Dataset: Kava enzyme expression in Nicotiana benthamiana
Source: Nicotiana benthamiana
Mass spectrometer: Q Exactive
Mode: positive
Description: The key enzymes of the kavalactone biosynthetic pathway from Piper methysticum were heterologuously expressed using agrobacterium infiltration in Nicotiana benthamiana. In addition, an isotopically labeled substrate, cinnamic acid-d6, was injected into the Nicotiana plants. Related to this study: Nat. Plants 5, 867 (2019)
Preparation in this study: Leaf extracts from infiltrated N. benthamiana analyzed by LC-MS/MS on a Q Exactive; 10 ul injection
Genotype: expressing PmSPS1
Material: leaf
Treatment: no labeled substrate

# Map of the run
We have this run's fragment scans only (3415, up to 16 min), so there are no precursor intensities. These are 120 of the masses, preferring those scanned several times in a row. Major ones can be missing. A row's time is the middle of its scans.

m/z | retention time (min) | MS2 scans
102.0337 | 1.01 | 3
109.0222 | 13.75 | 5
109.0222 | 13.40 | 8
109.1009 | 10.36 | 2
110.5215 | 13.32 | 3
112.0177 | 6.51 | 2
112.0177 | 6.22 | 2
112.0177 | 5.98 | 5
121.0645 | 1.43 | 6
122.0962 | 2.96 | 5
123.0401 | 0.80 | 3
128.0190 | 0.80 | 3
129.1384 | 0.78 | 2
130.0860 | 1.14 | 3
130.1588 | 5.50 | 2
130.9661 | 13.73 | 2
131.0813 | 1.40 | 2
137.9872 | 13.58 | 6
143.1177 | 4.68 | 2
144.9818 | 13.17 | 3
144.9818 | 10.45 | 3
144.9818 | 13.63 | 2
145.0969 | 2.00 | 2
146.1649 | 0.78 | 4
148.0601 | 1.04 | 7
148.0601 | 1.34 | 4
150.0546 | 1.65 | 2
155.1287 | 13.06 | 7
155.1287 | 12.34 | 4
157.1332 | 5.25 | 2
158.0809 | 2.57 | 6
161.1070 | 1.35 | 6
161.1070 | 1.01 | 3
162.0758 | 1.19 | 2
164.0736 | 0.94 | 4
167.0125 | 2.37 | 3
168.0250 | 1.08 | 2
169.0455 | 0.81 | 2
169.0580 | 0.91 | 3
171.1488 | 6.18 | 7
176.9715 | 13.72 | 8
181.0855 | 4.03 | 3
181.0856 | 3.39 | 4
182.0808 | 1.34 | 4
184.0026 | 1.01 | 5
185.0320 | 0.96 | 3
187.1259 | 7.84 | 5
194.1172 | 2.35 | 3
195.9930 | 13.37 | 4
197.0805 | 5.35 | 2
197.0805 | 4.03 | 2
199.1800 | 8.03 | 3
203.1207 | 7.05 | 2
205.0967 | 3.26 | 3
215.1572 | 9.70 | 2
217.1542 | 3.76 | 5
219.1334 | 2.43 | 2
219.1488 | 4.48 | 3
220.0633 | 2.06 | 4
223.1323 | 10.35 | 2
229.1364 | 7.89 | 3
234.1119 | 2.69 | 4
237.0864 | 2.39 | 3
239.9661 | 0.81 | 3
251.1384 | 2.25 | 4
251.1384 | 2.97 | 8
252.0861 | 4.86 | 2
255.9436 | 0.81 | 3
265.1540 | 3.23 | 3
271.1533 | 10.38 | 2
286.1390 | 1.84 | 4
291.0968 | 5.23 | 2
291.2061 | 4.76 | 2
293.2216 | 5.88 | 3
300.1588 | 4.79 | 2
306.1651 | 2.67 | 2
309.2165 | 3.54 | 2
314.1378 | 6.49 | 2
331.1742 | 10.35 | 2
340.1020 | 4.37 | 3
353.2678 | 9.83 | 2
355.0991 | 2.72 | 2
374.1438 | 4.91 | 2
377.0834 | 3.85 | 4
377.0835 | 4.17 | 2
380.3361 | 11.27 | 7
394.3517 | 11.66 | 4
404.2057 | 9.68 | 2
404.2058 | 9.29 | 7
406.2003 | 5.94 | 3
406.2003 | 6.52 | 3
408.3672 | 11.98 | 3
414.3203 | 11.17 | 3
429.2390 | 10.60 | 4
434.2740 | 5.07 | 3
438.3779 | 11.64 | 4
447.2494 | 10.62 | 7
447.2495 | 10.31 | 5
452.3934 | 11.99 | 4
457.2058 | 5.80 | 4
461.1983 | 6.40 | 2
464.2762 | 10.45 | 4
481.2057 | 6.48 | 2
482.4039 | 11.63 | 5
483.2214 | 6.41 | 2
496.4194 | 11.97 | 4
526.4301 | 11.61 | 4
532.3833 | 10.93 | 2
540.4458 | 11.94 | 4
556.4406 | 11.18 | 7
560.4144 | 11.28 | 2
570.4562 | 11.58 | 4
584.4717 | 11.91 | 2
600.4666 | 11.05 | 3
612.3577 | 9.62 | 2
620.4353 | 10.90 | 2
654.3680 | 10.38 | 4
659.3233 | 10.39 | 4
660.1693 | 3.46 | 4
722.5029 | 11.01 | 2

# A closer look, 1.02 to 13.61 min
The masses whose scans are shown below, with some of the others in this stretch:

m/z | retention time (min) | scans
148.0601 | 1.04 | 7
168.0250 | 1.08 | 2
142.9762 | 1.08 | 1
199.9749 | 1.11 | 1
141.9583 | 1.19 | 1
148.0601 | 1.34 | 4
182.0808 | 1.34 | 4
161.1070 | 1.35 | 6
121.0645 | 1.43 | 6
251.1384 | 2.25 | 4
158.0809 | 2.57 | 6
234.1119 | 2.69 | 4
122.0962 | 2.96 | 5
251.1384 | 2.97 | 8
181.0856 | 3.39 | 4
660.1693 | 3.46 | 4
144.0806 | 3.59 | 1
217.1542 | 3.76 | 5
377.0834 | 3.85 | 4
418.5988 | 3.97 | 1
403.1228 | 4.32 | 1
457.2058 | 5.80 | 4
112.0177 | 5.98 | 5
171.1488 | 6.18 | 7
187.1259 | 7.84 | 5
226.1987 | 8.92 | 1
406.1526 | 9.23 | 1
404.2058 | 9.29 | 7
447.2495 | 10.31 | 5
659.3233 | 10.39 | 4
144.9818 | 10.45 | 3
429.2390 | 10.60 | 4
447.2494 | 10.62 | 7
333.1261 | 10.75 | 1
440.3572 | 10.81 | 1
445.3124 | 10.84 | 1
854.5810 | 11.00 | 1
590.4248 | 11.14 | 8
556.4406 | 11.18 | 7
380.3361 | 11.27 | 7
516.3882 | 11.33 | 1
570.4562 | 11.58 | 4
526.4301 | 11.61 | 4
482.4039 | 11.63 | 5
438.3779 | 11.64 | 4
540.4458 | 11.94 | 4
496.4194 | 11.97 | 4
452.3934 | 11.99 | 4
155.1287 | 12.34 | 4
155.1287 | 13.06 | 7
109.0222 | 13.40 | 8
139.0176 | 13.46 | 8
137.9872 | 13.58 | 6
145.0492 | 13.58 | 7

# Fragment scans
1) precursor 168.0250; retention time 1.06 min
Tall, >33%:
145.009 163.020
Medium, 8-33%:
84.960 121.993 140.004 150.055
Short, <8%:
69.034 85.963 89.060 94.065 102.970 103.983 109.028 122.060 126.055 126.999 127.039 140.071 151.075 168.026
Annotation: Likely magnesium adduct ion: MgC4H6N3O3+. Estimated probability 0.63.

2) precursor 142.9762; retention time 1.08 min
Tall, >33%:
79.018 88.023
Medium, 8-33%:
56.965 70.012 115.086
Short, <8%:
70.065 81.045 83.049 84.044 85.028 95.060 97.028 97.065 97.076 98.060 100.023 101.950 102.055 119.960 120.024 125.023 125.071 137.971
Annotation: Unassigned.

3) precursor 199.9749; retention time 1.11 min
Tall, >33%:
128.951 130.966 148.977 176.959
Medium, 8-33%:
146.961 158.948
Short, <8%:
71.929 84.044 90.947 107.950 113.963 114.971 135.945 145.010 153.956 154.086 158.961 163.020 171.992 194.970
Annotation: Reads as inorganic or metal-containing ion. Estimated probability 0.80.

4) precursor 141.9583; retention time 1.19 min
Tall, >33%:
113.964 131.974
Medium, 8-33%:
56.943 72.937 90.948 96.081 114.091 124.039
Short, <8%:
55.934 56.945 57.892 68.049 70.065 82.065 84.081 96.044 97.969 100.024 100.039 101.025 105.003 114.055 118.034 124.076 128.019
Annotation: Reads as inorganic or metal-containing ion. Estimated probability 0.80.

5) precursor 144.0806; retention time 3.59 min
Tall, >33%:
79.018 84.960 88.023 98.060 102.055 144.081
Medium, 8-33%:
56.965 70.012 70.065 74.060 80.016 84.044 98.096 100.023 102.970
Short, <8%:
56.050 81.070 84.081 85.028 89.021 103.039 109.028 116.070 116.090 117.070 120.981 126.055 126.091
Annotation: Best ion formula, uncertain: C10H10N+. This spectrum alone may not be enough to confirm it. Some main peaks are unassigned, so the spectrum may be mixed.

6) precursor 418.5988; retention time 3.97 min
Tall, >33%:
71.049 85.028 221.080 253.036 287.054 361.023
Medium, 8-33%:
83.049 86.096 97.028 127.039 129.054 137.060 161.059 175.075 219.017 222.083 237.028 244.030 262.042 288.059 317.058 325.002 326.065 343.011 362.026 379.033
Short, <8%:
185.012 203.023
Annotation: By mass alone: 137.060 C8H9O2+, 129.054 C6H9O3+, 127.039 C6H7O3+, 97.028 C5H5O2+, 86.096 C5H12N+, 85.028 C4H5O2+, 83.049 C5H7O+, 71.049 C4H7O+.

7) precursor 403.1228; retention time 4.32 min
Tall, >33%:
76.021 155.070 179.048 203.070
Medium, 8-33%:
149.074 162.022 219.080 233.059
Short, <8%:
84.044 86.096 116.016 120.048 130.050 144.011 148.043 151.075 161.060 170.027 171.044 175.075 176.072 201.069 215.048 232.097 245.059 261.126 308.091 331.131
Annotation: By mass alone: 155.070 C8H11O3+, 130.050 C5H8NO3+.

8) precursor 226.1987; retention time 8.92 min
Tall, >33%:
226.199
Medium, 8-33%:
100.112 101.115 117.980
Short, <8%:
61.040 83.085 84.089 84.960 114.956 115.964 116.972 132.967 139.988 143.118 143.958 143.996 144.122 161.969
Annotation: Ion formula C13H25N2O+; adduct and structure open. The selected precursor is its M+1 isotope peak.

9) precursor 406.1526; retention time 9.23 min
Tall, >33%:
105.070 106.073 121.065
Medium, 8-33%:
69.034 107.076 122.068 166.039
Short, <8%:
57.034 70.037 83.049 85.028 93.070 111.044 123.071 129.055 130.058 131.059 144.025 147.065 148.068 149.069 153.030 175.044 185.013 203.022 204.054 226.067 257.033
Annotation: By mass alone: 121.065 C8H9O+, 105.070 C8H9+, 69.034 C4H5O+.

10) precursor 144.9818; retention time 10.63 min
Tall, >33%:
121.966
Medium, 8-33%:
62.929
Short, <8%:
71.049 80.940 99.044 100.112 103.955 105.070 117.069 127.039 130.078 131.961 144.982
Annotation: Reads as inorganic or metal-containing ion. Estimated probability 0.80.

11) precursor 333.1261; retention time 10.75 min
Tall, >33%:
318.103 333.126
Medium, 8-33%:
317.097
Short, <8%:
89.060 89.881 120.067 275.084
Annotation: Ranked ion formulas (unconfirmed): C17H21N2O3S+, score 0.74. Top candidate: [M+H]+ of C17H20N2O3S.

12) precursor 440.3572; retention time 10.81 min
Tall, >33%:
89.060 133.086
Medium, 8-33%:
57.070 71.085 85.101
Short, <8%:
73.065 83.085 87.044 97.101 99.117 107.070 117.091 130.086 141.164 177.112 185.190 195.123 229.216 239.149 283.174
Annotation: Tentatively CCCCCCCCCCOCCOCCOCCOCCOCCOCCO or a related isomer (C22H46O7, [M+NH4]+). Estimated probability 0.64.
Fragment ions: 57.070 C4H9+ | 71.085 C5H11+ | 73.065 C4H9O+ | 85.101 C6H13+ | 89.060 C4H9O2+ | 133.086 C6H13O3+ | 177.112 C8H17O4+

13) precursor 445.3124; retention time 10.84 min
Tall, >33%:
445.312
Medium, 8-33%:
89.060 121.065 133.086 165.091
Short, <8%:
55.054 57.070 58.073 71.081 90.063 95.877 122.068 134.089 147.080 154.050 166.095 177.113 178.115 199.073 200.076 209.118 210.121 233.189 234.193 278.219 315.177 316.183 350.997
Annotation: Appears at about the same time as scan 12, and the two masses fit one molecule, C22H46O7, as [M+NH4]+ there and [M+Na]+ here. Tentatively CCCCCCCCCCOCCOCCOCCOCCOCCOCCO or a related isomer (C22H46O7, [M+Na]+). Another ion of the same compound would help confirm this. Estimated probability 0.58.
Fragment ions: 55.054 C4H7+ | 57.070 C4H9+ | 89.060 C4H9O2+ | 121.065 C8H9O+ | 133.086 C6H13O3+ | 147.080 C10H11O+ | 165.091 C10H13O2+ | 177.113 C8H17O4+ | 209.118 C12H17O3+ | 233.189 C16H25O+ | 315.177 C14H28NaO6+ | 445.312 C22H46NaO7+ precursor

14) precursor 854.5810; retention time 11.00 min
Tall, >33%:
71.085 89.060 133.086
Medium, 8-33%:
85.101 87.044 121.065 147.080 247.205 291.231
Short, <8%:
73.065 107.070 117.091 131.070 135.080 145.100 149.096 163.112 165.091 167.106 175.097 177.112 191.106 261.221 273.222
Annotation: Tentatively CCCCCCCCCc1ccc(OCCOCCOCCOCCOCCOCCOCCOCCOCCOCCOCCOCCOCCOCCO)cc1 or a related isomer (C43H80O15, [M+NH4]+). Estimated probability 0.52.
Fragment ions: 71.085 C5H11+ | 73.065 C4H9O+ | 85.101 C6H13+ | 87.044 C4H7O2+ | 89.060 C4H9O2+ | 121.065 C8H9O+ | 131.070 C6H11O3+ | 133.086 C6H13O3+ | 147.080 C10H11O+ | 149.096 C10H13O+ | 163.112 C11H15O+ | 165.091 C10H13O2+ | 177.112 C8H17O4+ | 247.205 C17H27O+ | 291.231 C19H31O2+
Ranked candidates for C43H80O15 [M+NH4]+: 0.33 CCCCCCCCCc1ccc(OCCOCCOCCOCCOCCOCCOCCOCCOCCOCCOCCOCCOCCOCCO)cc1 | 0.06 CCC(C)CCC(CC)c1ccc(OCCOCCOCCOCCOCCOCCOCCOCCOCCOCCOCCOCCOCCOCCO)cc1 | 0.04 CCCCCCC(C)(C)c1ccc(OCCOCCOCCOCCOCCOCCOCCOCCOCCOCCOCCOCCOCCOCCO)cc1 | 0.57 not listed

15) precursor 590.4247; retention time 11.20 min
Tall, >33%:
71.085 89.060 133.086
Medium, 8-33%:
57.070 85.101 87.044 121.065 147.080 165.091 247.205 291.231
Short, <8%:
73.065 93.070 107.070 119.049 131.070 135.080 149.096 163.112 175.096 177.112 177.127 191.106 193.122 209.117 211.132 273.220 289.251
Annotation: Tentatively CCCCCCCCCc1ccc(OCCOCCOCCOCCOCCOCCOCCOCCO)cc1 or a related isomer (C31H56O9, [M+NH4]+). Estimated probability 0.52.
Fragment ions: 57.070 C4H9+ | 71.085 C5H11+ | 85.101 C6H13+ | 87.044 C4H7O2+ | 121.065 C8H9O+ | 147.080 C10H11O+ | 149.096 C10H13O+ | 165.091 C10H13O2+ | 209.117 C12H17O3+ | 247.205 C17H27O+ | 291.231 C19H31O2+
Ranked candidates for C31H56O9 [M+NH4]+: 0.21 CCCCCCCCCc1ccc(OCCOCCOCCOCCOCCOCCOCCOCCO)cc1 | 0.20 CCCCCCC(C)(C)c1ccc(OCCOCCOCCOCCOCCOCCOCCOCCO)cc1 | 0.59 not listed

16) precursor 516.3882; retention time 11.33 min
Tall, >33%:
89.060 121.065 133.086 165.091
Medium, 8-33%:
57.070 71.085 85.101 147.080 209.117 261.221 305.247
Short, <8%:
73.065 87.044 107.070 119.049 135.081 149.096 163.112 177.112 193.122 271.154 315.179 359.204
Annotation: Tentatively CCCCCCCCCCc1ccc(OCCOCCOCCOCCOCCOCCO)cc1 or a related isomer (C28H50O7, [M+NH4]+). Estimated probability 0.52.
Fragment ions: 57.070 C4H9+ | 71.085 C5H11+ | 85.101 C6H13+ | 87.044 C4H7O2+ | 121.065 C8H9O+ | 147.080 C10H11O+ | 163.112 C11H15O+ | 165.091 C10H13O2+ | 209.117 C12H17O3+ | 261.221 C18H29O+
Ranked candidates for C28H50O7 [M+NH4]+: 0.30 CCCCCCCCCCc1ccc(OCCOCCOCCOCCOCCOCCO)cc1 | 0.03 CCCCCCCC(C)(C)c1ccc(OCCOCCOCCOCCOCCOCCO)cc1 (in silico) | 0.67 not listed

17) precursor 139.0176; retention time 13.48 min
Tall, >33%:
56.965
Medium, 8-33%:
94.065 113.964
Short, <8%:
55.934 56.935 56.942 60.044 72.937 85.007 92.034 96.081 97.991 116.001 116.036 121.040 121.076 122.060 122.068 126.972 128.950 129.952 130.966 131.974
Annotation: Reads as inorganic or metal-containing ion. Estimated probability 0.80.

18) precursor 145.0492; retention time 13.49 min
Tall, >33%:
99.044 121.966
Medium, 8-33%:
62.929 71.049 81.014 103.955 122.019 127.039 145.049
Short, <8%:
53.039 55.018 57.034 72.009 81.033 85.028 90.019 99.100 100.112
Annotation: Ion formula C6H9O4+; adduct and structure open.

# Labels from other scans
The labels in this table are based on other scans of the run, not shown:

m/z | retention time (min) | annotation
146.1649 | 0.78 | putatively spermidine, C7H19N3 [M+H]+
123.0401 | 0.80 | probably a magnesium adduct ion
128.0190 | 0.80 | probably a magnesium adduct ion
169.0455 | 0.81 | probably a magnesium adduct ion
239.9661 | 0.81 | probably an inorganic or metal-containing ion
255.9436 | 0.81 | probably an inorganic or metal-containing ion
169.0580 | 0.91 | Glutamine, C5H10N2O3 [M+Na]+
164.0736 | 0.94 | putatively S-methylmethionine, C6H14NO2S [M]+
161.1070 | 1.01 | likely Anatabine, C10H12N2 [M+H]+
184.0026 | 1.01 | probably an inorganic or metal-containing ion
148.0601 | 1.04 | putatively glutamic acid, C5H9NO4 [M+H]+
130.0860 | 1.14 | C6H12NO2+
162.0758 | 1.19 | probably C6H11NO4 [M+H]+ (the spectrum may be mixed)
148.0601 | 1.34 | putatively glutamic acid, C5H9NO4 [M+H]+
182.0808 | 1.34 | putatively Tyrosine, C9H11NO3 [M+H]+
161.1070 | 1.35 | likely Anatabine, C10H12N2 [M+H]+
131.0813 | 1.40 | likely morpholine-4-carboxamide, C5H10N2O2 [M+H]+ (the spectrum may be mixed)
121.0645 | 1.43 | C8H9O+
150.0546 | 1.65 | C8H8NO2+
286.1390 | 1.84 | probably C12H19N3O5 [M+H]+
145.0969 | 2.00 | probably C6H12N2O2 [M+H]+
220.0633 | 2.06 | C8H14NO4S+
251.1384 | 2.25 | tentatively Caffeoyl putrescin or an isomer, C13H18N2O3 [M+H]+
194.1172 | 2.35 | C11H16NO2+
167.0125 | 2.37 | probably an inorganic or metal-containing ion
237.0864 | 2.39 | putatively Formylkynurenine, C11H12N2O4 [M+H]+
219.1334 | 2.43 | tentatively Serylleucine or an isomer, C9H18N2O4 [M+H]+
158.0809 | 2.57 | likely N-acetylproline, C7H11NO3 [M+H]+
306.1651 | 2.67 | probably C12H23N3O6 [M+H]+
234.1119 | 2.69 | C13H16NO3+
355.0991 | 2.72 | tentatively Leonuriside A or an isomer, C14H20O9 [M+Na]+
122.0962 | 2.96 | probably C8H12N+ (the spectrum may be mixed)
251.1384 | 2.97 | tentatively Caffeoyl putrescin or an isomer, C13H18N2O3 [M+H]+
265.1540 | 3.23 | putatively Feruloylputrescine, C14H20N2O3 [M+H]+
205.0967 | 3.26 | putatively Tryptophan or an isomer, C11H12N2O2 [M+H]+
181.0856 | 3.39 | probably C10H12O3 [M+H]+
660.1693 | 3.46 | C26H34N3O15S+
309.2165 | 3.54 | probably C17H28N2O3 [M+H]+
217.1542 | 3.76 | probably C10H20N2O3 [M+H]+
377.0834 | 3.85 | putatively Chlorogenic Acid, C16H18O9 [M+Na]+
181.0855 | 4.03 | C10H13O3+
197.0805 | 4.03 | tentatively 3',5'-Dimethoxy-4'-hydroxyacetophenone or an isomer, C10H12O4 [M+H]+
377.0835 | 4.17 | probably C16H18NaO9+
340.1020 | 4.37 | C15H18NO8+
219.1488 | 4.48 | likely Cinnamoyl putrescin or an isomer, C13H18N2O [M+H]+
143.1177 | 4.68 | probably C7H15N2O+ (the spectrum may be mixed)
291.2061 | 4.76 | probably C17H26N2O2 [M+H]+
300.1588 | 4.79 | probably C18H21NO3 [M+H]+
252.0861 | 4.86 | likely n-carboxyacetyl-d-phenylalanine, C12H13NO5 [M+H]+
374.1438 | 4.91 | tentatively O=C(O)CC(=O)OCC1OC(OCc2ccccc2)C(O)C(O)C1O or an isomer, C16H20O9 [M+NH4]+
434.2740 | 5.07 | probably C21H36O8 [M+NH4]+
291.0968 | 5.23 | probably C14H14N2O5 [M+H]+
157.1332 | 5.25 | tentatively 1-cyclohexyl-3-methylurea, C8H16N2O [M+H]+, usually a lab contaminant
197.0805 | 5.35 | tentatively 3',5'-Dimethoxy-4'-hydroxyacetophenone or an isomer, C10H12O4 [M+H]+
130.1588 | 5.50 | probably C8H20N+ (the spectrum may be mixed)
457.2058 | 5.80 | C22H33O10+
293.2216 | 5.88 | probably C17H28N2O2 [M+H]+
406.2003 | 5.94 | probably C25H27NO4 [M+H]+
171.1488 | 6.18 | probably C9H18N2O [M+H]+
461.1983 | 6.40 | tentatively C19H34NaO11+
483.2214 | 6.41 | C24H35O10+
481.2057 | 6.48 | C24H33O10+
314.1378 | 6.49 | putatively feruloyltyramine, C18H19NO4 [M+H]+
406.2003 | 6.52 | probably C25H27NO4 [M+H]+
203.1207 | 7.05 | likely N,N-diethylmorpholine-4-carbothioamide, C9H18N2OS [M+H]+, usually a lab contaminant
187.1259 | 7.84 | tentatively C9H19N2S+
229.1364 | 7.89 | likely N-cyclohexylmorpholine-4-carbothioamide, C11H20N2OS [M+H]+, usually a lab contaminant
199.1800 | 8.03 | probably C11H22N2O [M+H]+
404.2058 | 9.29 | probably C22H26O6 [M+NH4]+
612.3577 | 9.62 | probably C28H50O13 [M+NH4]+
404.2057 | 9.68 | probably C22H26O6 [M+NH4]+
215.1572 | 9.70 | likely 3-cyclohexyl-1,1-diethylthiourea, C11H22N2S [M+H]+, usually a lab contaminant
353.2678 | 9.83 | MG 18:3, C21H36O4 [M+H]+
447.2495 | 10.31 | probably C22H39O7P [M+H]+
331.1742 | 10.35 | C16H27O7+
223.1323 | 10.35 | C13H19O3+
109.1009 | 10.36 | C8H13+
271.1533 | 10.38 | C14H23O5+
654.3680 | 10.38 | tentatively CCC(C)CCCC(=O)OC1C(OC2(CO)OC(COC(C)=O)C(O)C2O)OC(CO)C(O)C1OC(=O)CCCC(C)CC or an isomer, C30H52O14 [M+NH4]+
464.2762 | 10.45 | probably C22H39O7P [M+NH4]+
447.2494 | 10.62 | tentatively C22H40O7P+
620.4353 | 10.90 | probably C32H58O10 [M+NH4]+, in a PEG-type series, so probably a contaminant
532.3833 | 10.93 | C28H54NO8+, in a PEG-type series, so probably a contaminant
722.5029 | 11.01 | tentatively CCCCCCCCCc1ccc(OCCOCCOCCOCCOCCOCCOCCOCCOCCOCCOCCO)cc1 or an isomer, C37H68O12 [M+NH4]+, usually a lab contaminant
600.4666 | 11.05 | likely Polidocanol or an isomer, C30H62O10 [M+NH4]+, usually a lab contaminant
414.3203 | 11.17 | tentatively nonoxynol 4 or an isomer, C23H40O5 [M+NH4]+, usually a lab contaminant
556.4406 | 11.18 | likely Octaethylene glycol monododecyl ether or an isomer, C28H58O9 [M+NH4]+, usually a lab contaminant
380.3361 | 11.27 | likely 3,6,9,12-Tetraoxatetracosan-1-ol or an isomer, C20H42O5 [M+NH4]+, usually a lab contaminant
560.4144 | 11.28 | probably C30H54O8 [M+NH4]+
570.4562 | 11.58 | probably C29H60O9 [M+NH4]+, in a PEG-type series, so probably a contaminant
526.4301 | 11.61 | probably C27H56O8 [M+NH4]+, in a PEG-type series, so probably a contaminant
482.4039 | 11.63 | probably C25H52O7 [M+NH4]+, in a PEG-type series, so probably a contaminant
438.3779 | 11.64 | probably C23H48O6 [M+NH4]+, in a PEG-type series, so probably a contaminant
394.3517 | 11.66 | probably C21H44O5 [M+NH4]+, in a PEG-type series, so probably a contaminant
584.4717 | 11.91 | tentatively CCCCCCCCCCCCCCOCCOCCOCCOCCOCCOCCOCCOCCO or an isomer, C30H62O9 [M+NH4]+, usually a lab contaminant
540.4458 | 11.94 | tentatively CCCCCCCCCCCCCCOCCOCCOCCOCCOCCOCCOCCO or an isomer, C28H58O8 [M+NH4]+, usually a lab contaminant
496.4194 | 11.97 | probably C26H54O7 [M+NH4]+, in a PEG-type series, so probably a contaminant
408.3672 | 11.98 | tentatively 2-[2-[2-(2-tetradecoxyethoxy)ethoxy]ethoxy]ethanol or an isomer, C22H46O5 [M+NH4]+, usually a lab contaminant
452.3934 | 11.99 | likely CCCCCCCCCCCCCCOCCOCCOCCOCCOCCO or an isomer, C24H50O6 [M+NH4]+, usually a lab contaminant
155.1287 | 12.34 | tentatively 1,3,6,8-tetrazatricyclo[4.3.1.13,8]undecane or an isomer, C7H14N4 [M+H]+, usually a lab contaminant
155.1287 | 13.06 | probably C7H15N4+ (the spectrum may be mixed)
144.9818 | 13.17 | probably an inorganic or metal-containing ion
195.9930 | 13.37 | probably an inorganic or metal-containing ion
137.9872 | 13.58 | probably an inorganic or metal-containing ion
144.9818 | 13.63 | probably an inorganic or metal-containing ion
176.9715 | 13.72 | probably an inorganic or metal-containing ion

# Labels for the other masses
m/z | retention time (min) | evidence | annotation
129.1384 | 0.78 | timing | probably [M+H-NH3]+ of the molecule that gives 146.1649 (putatively spermidine)
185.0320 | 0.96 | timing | probably [M+K]+ of the molecule that gives 169.0580 (Glutamine)
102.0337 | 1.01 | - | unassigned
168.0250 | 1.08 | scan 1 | probably a magnesium adduct ion
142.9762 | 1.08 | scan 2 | unassigned
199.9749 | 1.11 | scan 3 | probably an inorganic or metal-containing ion
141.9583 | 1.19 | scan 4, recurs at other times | probably an inorganic or metal-containing ion (perhaps background, or a peak's tail)
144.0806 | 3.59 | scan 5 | tentatively C10H10N+ (the spectrum may be mixed)
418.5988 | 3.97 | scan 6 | unassigned
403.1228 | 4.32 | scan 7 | unassigned
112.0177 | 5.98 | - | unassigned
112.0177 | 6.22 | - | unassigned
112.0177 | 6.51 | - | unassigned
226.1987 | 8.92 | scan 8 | perhaps an isotope peak of C13H25N2O+
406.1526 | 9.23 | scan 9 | unassigned
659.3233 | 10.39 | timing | probably [M+Na]+ of the molecule that gives 654.3680 (C30H52O14)
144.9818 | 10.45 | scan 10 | probably an inorganic or metal-containing ion
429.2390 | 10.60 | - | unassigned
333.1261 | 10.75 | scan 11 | unassigned
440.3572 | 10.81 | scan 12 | tentatively CCCCCCCCCCOCCOCCOCCOCCOCCOCCO or an isomer, C22H46O7 [M+NH4]+, usually a lab contaminant
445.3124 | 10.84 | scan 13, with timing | probably [M+Na]+ of the molecule that gives 440.3572 (tentatively CCCCCCCCCCOCCOCCOCCOCCOCCOCCO or an isomer), usually a lab contaminant
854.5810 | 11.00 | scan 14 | tentatively CCCCCCCCCc1ccc(OCCOCCOCCOCCOCCOCCOCCOCCOCCOCCOCCOCCOCCOCCO)cc1 or an isomer, C43H80O15 [M+NH4]+, usually a lab contaminant
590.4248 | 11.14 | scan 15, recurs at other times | tentatively CCCCCCCCCc1ccc(OCCOCCOCCOCCOCCOCCOCCOCCO)cc1 or an isomer, C31H56O9 [M+NH4]+, usually a lab contaminant (perhaps background, or a peak's tail)
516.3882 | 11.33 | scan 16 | tentatively CCCCCCCCCCc1ccc(OCCOCCOCCOCCOCCOCCO)cc1 or an isomer, C28H50O7 [M+NH4]+, usually a lab contaminant
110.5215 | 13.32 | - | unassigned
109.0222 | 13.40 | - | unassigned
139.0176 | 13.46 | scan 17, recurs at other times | probably an inorganic or metal-containing ion (perhaps background, or a peak's tail)
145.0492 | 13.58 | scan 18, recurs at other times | probably C6H9O4+ (perhaps background, or a peak's tail)
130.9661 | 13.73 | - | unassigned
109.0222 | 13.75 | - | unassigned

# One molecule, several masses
- At 0.78 min, 2 masses probably come from one molecule, putatively spermidine (C7H19N3): 146.1649 [M+H]+ and 129.1384 [M+H-NH3]+.
- At 0.91 min, 2 masses probably come from one molecule, Glutamine (C5H10N2O3): 169.0580 [M+Na]+ and 185.0320 [M+K]+.
- At 10.38 min, 2 masses probably come from one molecule, tentatively CCC(C)CCCC(=O)OC1C(OC2(CO)OC(COC(C)=O)C(O)C2O)OC(CO)C(O)C1OC(=O)CCCC(C)CC or an isomer (C30H52O14): 654.3680 [M+NH4]+ and 659.3233 [M+Na]+.
- At 10.81 min, 2 masses probably come from one molecule, tentatively CCCCCCCCCCOCCOCCOCCOCCOCCOCCO or an isomer (C22H46O7), usually a lab contaminant: 440.3572 [M+NH4]+ and 445.3124 [M+Na]+.